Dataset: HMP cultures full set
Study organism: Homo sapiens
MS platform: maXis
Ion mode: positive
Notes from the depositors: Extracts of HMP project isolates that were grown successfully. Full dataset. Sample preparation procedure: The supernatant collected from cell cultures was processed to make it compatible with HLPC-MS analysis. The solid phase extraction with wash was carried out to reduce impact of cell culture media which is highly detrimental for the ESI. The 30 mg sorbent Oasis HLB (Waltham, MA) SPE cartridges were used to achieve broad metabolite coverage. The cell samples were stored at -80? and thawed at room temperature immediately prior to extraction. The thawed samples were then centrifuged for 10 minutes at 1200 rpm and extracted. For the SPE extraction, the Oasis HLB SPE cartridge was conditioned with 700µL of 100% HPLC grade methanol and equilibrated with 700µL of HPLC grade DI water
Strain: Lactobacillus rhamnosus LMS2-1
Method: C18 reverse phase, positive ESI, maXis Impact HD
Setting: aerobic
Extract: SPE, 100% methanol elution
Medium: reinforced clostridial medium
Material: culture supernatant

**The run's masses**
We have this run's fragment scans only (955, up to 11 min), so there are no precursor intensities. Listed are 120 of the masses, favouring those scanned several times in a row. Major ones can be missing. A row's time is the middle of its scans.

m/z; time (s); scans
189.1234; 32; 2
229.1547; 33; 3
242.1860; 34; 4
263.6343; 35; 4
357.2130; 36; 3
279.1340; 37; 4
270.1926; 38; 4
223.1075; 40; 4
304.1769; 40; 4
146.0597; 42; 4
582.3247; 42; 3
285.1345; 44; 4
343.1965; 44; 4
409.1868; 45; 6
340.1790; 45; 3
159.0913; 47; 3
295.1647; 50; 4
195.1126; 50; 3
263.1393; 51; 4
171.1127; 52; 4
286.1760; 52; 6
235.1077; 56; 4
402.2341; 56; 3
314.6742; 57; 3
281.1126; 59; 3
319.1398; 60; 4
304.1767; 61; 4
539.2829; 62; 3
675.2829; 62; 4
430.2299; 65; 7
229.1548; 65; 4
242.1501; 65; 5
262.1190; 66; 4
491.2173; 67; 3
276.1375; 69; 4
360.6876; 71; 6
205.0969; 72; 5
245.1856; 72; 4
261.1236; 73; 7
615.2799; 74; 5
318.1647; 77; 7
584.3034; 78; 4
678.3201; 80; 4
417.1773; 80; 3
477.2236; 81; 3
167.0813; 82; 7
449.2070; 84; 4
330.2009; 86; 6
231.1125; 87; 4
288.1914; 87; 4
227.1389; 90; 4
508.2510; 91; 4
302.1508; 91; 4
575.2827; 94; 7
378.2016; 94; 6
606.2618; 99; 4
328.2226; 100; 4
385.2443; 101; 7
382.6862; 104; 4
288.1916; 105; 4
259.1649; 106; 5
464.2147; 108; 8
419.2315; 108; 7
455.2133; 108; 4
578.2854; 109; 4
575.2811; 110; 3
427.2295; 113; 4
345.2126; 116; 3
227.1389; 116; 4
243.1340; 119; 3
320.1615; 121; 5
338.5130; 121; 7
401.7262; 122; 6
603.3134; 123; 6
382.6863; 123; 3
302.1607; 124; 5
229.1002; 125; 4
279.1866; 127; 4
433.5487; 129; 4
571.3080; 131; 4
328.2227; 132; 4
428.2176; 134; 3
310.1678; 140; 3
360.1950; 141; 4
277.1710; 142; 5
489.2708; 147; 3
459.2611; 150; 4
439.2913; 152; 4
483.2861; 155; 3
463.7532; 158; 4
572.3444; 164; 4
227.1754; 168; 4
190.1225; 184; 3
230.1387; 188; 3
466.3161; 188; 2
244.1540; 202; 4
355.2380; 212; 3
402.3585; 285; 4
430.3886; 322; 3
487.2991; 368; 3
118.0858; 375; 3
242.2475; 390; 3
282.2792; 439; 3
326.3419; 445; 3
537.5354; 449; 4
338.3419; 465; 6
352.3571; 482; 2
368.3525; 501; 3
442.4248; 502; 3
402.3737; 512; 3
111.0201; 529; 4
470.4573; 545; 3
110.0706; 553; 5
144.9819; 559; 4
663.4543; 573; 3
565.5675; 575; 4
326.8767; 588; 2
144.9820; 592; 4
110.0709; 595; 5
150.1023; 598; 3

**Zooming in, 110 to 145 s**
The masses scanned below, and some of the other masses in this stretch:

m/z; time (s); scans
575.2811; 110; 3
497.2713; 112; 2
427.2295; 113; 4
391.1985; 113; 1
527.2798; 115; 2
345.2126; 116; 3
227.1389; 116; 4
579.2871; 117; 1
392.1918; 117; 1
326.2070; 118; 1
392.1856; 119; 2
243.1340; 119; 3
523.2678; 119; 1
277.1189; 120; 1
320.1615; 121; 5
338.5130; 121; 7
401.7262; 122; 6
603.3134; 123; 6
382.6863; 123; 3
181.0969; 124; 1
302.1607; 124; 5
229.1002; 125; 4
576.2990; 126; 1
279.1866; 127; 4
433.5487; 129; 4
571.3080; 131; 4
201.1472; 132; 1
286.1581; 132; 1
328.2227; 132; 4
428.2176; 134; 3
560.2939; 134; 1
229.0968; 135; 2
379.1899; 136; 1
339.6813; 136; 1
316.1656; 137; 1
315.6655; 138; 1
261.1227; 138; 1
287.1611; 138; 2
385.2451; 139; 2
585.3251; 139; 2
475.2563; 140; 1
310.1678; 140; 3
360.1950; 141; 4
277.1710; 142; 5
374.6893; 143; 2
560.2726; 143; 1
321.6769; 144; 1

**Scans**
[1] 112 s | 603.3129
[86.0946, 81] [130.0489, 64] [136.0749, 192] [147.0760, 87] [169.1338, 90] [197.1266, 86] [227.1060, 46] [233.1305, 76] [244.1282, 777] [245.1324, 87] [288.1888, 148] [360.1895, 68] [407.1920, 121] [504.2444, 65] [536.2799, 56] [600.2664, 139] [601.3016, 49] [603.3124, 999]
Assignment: Likely formula C29H42N6O8 ([M+H]+, ion C29H43N6O8+).
Possible structures for C29H42N6O8 [M+H]+ (probability): CC(C)C(N)C(=O)N1CCCC1C(=O)NC(Cc1ccc(O)cc1)C(=O)N1CCCC1C(=O)NC(CCC(N)=O)C(=O)O (38%) | CC(C)C(NC(=O)C1CCCN1)C(=O)NC(Cc1ccc(O)cc1)C(=O)NC(CCC(N)=O)C(=O)N1CCCC1C(=O)O (in silico) (5%) | other (57%)

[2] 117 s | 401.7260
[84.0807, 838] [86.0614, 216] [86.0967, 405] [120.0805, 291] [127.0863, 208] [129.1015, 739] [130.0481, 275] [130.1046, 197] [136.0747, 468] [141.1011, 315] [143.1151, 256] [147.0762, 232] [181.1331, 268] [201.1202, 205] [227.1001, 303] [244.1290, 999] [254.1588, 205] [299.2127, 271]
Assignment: Small ions: 86.0967 C5H12N+, 84.0807 C5H10N+. Formula: undetermined. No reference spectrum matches.

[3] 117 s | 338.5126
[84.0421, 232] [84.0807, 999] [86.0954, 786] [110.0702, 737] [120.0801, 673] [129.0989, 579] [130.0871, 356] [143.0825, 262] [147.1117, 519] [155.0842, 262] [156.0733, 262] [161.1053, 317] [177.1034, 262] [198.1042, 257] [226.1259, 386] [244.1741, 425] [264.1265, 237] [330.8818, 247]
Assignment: Small ions: 86.0954 C5H12N+, 84.0807 C5H10N+. Formula: undetermined. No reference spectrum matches.

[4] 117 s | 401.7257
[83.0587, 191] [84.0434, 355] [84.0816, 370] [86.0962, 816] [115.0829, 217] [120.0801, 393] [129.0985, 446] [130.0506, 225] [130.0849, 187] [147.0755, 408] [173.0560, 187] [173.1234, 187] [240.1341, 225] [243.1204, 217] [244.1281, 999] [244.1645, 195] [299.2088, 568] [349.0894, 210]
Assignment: Small ions: 147.0755 C5H11N2O3+, 86.0962 C5H12N+, 84.0816 C5H10N+. Formula: undetermined. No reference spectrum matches.

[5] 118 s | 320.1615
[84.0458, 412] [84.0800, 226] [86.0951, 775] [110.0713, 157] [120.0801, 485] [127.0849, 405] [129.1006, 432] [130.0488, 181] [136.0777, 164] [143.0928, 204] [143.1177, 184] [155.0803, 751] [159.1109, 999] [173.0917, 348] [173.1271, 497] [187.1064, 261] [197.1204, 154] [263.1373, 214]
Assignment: Likely formula C16H21N3O4 ([M+H]+, ion C16H22N3O4+). This scan alone may not settle the call.
Possible structures for C16H21N3O4 [M+H]+ (probability): Gly-Phe-Pro, NCC(=O)NC(Cc1ccccc1)C(=O)N1CCCC1C(=O)O (9%) | Gly-Pro-Phe, NCC(=O)N1CCCC1C(=O)NC(Cc1ccccc1)C(=O)O (9%) | other (82%)

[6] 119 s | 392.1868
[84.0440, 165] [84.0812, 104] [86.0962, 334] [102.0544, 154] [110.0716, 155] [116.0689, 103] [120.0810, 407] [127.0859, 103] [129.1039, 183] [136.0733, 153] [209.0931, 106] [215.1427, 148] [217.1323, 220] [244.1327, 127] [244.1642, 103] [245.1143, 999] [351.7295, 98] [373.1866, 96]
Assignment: Small ions: 116.0689 C5H10NO2+, 102.0544 C4H8NO2+, 86.0962 C5H12N+, 84.0812 C5H10N+, 84.0440 C4H6NO+. Formula: undetermined. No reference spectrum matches.

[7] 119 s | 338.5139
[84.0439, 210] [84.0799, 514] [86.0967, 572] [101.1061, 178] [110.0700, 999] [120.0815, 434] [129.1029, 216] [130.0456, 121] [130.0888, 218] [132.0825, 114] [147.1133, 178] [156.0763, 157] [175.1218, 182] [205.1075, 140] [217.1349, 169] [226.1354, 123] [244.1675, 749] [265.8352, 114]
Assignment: Small ions: 129.1029 C6H13N2O+, 101.1061 C5H13N2+, 86.0967 C5H12N+, 84.0799 C5H10N+, 84.0439 C4H6NO+. Formula: undetermined. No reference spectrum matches.

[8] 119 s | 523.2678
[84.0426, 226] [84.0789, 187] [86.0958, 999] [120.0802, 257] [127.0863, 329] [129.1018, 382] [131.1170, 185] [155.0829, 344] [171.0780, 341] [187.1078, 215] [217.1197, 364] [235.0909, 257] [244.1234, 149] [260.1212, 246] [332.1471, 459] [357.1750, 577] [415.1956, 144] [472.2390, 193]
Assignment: Small ions: 86.0958 C5H12N+. Formula: undetermined. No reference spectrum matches.

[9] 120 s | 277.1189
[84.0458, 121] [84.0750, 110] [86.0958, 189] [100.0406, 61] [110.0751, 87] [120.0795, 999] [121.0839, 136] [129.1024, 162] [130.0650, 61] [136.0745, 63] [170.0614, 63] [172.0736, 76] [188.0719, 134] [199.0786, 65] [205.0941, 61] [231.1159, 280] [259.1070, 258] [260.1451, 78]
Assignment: Precursor loses H2O to 259.1070. Likely formula C14H16N2O4 ([M+H]+, ion C14H17N2O4+). Class: Carboxylic acids and derivatives.

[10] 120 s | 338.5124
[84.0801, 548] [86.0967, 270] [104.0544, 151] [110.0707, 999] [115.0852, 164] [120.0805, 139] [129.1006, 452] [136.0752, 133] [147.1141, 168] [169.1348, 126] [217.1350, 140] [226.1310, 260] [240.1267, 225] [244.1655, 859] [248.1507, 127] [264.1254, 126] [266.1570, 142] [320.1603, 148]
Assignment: Small ions: 115.0852 C5H11N2O+, 86.0967 C5H12N+, 84.0801 C5H10N+. Formula: undetermined. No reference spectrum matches.

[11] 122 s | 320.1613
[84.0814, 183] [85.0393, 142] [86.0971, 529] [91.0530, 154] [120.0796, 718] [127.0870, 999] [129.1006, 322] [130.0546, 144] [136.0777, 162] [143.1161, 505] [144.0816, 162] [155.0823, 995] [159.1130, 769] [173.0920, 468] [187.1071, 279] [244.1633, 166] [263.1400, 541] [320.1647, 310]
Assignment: Likely formula C16H21N3O4 ([M+H]+, ion C16H22N3O4+).
Possible structures for C16H21N3O4 [M+H]+ (probability): Gly-Phe-Pro, NCC(=O)NC(Cc1ccccc1)C(=O)N1CCCC1C(=O)O (9%) | Gly-Pro-Phe, NCC(=O)N1CCCC1C(=O)NC(Cc1ccccc1)C(=O)O (9%) | other (82%)

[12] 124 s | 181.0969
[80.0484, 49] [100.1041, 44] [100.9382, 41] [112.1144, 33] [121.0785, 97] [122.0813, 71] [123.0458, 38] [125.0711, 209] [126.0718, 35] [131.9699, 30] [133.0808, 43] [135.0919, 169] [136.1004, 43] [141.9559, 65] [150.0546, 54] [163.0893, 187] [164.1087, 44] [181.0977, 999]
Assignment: Precursor loses CH5N to 150.0546, CH2O2 to 135.0919. Composition C9H13N2O2+; not identified further. May be an in-source fragment.

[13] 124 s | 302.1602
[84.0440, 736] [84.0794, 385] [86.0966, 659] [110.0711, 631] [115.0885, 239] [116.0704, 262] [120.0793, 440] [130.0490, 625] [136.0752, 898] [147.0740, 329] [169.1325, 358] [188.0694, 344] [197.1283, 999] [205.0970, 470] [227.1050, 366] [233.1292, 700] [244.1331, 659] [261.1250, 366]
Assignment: Small ions: 130.0490 C5H8NO3+, 116.0704 C5H10NO2+, 86.0966 C5H12N+, 84.0794 C5H10N+, 84.0440 C4H6NO+. Formula: undetermined. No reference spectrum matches.

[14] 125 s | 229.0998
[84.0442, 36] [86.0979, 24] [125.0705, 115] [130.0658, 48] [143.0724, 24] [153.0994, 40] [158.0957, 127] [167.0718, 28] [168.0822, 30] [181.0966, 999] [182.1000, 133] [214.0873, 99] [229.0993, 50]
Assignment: Precursor loses CH4S to 181.0966. [M+H]+ of C10H16N2O2S; a weak lead is cyclo(methionylpropyl), CSCCC1NC(=O)C2CCCN2C1=O or something close to it.

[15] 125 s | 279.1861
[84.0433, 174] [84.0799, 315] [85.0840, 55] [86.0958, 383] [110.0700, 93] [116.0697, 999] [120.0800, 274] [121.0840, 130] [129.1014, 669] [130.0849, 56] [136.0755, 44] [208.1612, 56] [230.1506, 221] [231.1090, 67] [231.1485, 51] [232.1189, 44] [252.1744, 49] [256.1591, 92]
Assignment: Best ion formula, uncertain: C19H23N2+. This scan alone may not settle the call. Some main peaks are unassigned, so the spectrum may be mixed.

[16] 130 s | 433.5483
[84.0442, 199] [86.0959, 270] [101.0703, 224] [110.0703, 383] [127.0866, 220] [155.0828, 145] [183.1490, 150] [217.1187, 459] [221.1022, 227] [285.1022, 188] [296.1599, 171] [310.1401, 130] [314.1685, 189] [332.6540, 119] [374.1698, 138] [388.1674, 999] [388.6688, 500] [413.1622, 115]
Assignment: Small ions: 101.0703 C4H9N2O+, 86.0959 C5H12N+, 84.0442 C4H6NO+. Formula: undetermined. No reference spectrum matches.

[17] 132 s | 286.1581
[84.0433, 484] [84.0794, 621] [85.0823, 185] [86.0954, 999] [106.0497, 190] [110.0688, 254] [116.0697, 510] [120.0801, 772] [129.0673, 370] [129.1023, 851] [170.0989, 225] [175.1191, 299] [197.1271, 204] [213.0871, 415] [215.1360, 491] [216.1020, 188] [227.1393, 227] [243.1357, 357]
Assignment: Small ions: 116.0697 C5H10NO2+, 86.0954 C5H12N+, 84.0794 C5H10N+. Formula: undetermined. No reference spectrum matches.

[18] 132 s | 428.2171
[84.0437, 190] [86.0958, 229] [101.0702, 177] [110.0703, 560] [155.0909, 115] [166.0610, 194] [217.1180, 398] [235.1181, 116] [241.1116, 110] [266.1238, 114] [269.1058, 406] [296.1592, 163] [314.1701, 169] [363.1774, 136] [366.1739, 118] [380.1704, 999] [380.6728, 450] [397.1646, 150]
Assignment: Small ions: 101.0702 C4H9N2O+, 86.0958 C5H12N+, 84.0437 C4H6NO+. Formula: undetermined. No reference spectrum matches.

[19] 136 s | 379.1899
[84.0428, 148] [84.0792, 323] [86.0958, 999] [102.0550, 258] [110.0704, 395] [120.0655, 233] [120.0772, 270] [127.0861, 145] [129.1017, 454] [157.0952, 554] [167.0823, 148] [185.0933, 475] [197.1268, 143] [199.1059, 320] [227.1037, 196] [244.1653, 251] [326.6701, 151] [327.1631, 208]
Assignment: Small ions: 102.0550 C4H8NO2+, 86.0958 C5H12N+, 84.0792 C5H10N+. Formula: undetermined. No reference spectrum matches.

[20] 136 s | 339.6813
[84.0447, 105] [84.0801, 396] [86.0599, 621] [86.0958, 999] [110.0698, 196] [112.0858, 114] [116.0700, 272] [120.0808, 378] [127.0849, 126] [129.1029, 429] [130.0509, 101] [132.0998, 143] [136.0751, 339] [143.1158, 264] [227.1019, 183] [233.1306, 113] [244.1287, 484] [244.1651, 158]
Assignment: Small ions: 129.1029 C6H13N2O+, 116.0700 C5H10NO2+, 86.0958 C5H12N+, 86.0599 C4H8NO+, 84.0801 C5H10N+. Formula: undetermined. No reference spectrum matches.

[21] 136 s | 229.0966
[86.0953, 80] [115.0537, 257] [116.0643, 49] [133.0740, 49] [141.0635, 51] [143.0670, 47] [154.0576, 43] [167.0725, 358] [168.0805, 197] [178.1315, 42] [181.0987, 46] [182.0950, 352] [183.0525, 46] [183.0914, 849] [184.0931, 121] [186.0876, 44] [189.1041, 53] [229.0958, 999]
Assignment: Precursor loses CH2O2 to 183.0914. Likely formula C13H12N2O2 ([M+H]+, ion C13H13N2O2+).

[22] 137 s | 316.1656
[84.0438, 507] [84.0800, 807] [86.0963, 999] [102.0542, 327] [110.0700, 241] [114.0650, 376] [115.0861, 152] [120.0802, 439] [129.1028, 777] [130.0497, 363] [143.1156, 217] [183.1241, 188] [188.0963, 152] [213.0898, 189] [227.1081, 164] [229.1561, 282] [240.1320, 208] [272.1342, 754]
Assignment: Best ion formula, uncertain: C17H22N3O3+. This ion alone may not settle the call.

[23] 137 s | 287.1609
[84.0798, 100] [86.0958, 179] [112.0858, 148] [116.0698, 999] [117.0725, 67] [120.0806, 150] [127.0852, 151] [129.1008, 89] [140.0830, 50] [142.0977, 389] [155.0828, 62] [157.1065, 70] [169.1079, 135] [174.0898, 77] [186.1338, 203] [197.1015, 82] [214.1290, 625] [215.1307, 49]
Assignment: Precursor loses C8H13NO5 to 84.0798. Small ions: 116.0698 C5H10NO2+, 86.0958 C5H12N+, 84.0798 C5H10N+. Tentative formulas, best first: C13H23N2O5+ 0.10. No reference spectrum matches.

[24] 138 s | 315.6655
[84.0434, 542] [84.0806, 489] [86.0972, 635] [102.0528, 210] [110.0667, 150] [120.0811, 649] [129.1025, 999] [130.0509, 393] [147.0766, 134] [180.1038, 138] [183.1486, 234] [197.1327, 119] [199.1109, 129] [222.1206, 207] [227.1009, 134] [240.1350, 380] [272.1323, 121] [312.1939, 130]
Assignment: Small ions: 86.0972 C5H12N+, 84.0806 C5H10N+. Formula: undetermined. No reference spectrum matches.

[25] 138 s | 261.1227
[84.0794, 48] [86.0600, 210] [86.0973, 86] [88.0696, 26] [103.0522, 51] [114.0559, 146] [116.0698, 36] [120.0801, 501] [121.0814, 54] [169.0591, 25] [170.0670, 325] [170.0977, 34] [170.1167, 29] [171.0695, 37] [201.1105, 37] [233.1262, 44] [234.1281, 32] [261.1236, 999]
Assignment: Composition C14H17N2O3+; not identified further. Class: Carboxylic acids and derivatives. This scan alone may not settle the call.

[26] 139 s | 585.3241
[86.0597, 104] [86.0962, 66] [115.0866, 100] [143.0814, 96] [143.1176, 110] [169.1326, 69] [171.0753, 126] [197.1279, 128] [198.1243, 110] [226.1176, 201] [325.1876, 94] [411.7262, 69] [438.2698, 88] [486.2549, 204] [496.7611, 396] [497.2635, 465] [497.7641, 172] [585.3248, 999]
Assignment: [M+H]+ of C26H44N6O9; a weak lead is CC(C)CC(NC(=O)C(CCC(N)=O)NC(=O)C1CCCN1C(=O)C(N)C(C)C)C(=O)NC(CCC(=O)O)C(=O)O or something close to it.
Possible structures for C26H44N6O9 [M+H]+ (probability): CC(C)CC(NC(=O)C(CCC(N)=O)NC(=O)C1CCCN1C(=O)C(N)C(C)C)C(=O)NC(CCC(=O)O)C(=O)O (20%) | other (80%)

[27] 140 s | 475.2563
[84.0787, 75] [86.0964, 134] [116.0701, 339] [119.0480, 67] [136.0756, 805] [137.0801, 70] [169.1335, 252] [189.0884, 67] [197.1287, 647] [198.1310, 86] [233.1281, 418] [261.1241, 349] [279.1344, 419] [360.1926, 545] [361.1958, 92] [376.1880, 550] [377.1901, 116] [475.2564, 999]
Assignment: Likely formula C24H34N4O6 ([M+H]+, ion C24H35N4O6+).
Possible structures for C24H34N4O6 [M+H]+ (probability): CC(C)C(N)C(=O)N1CCCC1C(=O)NC(Cc1ccc(O)cc1)C(=O)N1CCCC1C(=O)O (in silico) (23%) | other (77%)

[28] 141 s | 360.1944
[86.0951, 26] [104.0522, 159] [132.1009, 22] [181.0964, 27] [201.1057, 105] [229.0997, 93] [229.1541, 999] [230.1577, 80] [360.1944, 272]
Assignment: [M+H]+ of C16H29N3O4S; a weak lead is Met-Pro-Ile, CCC(C)C(NC(=O)C1CCCN1C(=O)C(N)CCSC)C(=O)O or something close to it.
Possible structures for C16H29N3O4S [M+H]+ (probability): Met-Pro-Ile, CCC(C)C(NC(=O)C1CCCN1C(=O)C(N)CCSC)C(=O)O (22%) | Met-Pro-Leu, CSCCC(N)C(=O)N1CCCC1C(=O)NC(CC(C)C)C(=O)O (17%) | other (61%)

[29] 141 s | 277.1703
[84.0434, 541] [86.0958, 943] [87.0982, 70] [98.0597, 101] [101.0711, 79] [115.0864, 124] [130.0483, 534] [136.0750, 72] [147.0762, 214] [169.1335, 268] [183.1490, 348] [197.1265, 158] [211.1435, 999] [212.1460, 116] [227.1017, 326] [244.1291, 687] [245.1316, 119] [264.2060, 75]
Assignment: Small ions: 115.0864 C5H11N2O+, 101.0711 C4H9N2O+, 86.0958 C5H12N+. Formula: undetermined. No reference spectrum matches.

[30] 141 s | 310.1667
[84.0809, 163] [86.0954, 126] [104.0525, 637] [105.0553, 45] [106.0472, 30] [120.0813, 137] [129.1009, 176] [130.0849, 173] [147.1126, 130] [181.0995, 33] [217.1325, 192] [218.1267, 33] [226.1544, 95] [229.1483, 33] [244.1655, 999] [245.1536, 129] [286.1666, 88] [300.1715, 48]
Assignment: Small ions: 86.0954 C5H12N+, 84.0809 C5H10N+. Formula: undetermined. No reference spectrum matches.

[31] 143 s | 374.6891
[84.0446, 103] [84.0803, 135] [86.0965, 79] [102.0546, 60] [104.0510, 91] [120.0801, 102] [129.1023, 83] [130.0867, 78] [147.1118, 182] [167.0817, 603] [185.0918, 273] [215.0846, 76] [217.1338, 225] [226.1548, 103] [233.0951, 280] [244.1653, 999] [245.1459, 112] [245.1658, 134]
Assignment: Small ions: 147.1118 C6H15N2O2+, 130.0867 C6H12NO2+, 86.0965 C5H12N+, 84.0803 C5H10N+, 84.0446 C4H6NO+. Formula: undetermined. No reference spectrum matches.

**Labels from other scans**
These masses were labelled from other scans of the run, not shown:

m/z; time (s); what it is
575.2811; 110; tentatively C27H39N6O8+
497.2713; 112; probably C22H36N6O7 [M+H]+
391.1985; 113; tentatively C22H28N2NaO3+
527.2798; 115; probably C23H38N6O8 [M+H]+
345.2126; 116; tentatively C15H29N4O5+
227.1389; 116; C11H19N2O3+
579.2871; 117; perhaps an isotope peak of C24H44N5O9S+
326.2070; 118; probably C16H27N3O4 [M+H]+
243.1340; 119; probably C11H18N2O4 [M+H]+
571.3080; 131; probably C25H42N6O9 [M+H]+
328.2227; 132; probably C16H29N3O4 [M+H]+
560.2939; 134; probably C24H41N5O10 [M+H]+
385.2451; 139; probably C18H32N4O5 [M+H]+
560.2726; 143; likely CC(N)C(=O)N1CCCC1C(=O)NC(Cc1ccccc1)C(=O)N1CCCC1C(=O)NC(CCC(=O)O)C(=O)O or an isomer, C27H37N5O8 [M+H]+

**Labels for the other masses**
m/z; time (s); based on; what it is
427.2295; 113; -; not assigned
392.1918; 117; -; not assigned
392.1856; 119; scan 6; not assigned
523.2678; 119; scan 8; not assigned
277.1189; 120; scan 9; probably C14H16N2O4 [M+H]+
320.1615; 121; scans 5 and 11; probably C16H21N3O4 [M+H]+
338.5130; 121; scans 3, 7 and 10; not assigned
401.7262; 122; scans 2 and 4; not assigned
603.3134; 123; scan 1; probably C29H42N6O8 [M+H]+
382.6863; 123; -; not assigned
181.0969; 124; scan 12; probably C9H13N2O2+
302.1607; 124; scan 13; not assigned
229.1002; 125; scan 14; tentatively cyclo(methionylpropyl) or an isomer, C10H16N2O2S [M+H]+
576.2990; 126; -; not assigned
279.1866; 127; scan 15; tentatively C19H23N2+ (the spectrum may be mixed)
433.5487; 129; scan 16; not assigned
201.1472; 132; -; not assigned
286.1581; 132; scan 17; not assigned
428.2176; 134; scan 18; not assigned
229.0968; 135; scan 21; probably C13H12N2O2 [M+H]+
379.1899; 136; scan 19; not assigned
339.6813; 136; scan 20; not assigned
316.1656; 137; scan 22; tentatively C17H22N3O3+
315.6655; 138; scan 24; not assigned
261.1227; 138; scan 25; probably C14H17N2O3+
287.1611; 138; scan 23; not assigned
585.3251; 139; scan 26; tentatively CC(C)CC(NC(=O)C(CCC(N)=O)NC(=O)C1CCCN1C(=O)C(N)C(C)C)C(=O)NC(CCC(=O)O)C(=O)O or an isomer, C26H44N6O9 [M+H]+
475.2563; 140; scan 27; probably C24H34N4O6 [M+H]+
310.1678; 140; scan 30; not assigned
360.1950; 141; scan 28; tentatively Met-Pro-Ile or an isomer, C16H29N3O4S [M+H]+
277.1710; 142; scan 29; not assigned
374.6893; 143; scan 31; not assigned
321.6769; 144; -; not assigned